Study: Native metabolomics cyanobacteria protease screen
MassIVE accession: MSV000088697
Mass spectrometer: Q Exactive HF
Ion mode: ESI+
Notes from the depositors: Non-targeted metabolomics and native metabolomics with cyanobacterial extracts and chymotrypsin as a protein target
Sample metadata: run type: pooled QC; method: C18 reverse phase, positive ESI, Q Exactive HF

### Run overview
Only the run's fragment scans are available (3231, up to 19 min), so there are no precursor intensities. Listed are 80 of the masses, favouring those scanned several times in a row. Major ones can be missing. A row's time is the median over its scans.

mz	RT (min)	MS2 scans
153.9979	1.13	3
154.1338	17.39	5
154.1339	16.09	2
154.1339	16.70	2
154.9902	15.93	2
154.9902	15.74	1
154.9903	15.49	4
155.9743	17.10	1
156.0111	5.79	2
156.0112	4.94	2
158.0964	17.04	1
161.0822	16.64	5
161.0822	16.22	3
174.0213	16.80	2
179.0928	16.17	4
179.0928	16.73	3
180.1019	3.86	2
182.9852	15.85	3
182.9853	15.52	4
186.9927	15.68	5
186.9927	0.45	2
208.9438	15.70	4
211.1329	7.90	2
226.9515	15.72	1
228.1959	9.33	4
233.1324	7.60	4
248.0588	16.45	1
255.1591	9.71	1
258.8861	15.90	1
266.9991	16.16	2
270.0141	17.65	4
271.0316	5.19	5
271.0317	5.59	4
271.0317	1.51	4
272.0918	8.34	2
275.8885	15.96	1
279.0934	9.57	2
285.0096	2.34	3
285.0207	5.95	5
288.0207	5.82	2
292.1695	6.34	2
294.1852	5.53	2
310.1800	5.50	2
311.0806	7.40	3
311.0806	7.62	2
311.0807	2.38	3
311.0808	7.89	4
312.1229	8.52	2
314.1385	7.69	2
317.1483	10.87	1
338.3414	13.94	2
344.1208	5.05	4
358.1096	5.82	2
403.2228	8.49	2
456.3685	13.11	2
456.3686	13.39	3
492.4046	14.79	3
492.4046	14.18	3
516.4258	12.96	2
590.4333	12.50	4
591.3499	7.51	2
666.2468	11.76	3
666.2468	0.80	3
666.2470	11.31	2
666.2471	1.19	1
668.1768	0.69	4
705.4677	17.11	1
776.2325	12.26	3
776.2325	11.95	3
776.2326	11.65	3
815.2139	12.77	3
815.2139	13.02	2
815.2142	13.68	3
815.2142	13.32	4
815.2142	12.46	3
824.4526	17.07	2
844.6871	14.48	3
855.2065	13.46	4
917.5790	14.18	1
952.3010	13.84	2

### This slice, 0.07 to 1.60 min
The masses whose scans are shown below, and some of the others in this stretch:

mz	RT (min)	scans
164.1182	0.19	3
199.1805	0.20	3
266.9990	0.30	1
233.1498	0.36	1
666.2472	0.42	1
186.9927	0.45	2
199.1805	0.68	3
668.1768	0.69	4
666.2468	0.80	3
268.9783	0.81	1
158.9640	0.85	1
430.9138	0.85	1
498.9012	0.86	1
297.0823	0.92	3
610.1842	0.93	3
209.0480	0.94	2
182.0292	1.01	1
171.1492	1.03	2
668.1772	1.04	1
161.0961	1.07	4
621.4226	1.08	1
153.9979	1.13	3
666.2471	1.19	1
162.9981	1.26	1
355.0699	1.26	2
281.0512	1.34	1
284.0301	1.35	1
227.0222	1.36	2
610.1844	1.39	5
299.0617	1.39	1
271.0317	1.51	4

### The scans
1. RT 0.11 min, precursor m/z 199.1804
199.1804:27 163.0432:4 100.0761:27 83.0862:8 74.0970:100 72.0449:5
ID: Likely formula C11H22N2O ([M+H]+, ion C11H23N2O+). Likely class: Organic carbonic acids and derivatives.
Annotated peaks:
  199.1804 = C11H23N2O+ precursor
  100.0761 = C5H10NO+
  83.0862 = C6H11+
  74.0970 = C4H12N+
  72.0449 = C3H6NO+
Candidates for C11H22N2O [M+H]+, with the chance of each:
  3-cyclohexyl-1,1-diethylurea, CCN(CC)C(=O)NC1CCCCC1: 0.20
  something else: 0.80

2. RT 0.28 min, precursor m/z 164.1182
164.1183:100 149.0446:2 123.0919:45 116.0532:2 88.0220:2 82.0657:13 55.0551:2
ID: Ion formula C9H14N3+; adduct and structure open.
Annotated peaks:
  164.1183 = C9H14N3+ precursor
  123.0919 = C7H11N2+
  82.0657 = C5H8N+

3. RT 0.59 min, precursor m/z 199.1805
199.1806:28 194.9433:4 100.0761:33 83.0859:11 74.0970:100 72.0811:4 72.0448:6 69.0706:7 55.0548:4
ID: Likely formula C11H22N2O ([M+H]+, ion C11H23N2O+). Likely class: Organic carbonic acids and derivatives.
Annotated peaks:
  199.1806 = C11H23N2O+ precursor
  100.0761 = C5H10NO+
  83.0859 = C6H11+
  74.0970 = C4H12N+
  72.0448 = C3H6NO+
  69.0706 = C5H9+
  55.0548 = C4H7+
Candidates for C11H22N2O [M+H]+, with the chance of each:
  3-cyclohexyl-1,1-diethylurea, CCN(CC)C(=O)NC1CCCCC1: 0.20
  something else: 0.80

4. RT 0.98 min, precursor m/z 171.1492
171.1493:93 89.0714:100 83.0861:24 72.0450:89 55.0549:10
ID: Likely formula C9H18N2O ([M+H]+, ion C9H19N2O+).
Annotated peaks:
  171.1493 = C9H19N2O+ precursor
  89.0714 = C3H9N2O+
  83.0861 = C6H11+
  72.0450 = C3H6NO+
  55.0549 = C4H7+
Candidates for C9H18N2O [M+H]+, with the chance of each:
  3-Cyclohexyl-1,1-dimethylurea, CN(C)C(=O)NC1CCCCC1: 0.28
  something else: 0.72

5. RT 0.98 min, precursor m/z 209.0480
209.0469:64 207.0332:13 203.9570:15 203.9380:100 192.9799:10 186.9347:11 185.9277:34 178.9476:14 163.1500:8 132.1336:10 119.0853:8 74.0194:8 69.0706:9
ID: Likely inorganic or metal-containing ion.

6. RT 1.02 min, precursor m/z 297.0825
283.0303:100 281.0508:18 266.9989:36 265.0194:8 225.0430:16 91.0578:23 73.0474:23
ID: Likely iron adduct ion: FeC10H25O4S+.

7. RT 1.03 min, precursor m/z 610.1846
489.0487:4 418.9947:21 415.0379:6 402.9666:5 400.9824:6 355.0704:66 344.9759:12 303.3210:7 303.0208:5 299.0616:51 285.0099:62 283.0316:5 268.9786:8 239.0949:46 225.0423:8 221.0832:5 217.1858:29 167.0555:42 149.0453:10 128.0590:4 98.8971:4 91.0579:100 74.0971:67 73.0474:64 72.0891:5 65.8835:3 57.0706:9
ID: Likely siloxane background ion.

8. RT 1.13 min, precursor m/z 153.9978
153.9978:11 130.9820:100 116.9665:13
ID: Likely inorganic or metal-containing ion.

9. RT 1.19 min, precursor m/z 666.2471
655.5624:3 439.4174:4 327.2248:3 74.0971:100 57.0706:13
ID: Small ions: 74.0971 C4H12N+, 57.0706 C4H9+.

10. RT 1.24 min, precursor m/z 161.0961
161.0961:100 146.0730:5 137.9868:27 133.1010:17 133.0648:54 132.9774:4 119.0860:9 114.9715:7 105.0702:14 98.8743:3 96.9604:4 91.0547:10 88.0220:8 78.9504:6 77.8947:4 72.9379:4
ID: Ion formula C11H13O+; adduct and structure open.
Annotated peaks:
  161.0961 = C11H13O+ precursor
  133.1010 = C10H13+
  133.0648 = C9H9O+
  119.0860 = C9H11+
  105.0702 = C8H9+
  91.0547 = C7H7+

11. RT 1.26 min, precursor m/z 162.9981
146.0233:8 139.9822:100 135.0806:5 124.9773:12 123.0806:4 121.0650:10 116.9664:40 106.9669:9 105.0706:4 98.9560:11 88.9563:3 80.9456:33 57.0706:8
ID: Likely inorganic or metal-containing ion.

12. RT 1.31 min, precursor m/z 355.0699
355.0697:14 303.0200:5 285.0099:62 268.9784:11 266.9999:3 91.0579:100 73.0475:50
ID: Likely siloxane background ion.

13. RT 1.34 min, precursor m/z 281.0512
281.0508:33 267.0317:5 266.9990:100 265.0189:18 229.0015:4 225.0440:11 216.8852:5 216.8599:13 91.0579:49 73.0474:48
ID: Likely siloxane background ion.

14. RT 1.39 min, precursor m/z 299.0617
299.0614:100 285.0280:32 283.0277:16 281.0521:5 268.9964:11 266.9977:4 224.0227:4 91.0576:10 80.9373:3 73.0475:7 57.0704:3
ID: Likely metal adduct ion.

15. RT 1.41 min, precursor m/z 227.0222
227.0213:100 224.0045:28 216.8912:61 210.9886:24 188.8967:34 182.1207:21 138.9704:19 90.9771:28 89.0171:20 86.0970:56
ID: Likely inorganic or metal-containing ion.

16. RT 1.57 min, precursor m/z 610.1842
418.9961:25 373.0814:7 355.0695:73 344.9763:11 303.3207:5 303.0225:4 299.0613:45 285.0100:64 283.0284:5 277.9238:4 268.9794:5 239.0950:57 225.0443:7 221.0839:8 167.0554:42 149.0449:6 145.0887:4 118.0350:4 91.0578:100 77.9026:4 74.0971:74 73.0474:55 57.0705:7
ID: Likely siloxane background ion.

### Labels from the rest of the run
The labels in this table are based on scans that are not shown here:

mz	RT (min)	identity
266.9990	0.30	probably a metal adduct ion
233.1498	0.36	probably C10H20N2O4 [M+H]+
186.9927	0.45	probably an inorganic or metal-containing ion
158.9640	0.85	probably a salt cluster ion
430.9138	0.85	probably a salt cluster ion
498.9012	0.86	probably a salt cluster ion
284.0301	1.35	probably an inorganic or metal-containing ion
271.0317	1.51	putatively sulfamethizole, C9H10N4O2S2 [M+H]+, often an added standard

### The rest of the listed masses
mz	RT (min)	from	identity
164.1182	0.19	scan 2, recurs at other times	C9H14N3+ (perhaps background, or a peak's tail)
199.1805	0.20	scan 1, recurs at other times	probably C11H22N2O [M+H]+ (perhaps background, or a peak's tail)
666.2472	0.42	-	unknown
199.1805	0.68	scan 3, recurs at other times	probably C11H22N2O [M+H]+ (perhaps background, or a peak's tail)
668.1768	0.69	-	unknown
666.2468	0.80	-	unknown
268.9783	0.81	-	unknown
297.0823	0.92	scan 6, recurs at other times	probably an iron adduct ion (perhaps background, or a peak's tail)
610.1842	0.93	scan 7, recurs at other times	probably a siloxane background ion (perhaps background, or a peak's tail)
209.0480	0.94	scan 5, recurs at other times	probably an inorganic or metal-containing ion (perhaps background, or a peak's tail)
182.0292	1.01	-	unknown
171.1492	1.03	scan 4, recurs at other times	probably C9H18N2O [M+H]+ (perhaps background, or a peak's tail)
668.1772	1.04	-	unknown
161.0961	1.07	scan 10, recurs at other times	C11H13O+ (perhaps background, or a peak's tail)
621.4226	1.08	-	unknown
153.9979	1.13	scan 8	probably an inorganic or metal-containing ion
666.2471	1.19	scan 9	unknown
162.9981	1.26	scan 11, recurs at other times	probably an inorganic or metal-containing ion (perhaps background, or a peak's tail)
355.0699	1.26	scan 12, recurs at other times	probably a siloxane background ion (perhaps background, or a peak's tail)
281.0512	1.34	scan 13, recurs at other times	probably a siloxane background ion (perhaps background, or a peak's tail)
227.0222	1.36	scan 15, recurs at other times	probably an inorganic or metal-containing ion (perhaps background, or a peak's tail)
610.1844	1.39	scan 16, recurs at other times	probably a siloxane background ion (perhaps background, or a peak's tail)
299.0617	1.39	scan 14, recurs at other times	probably a metal adduct ion (perhaps background, or a peak's tail)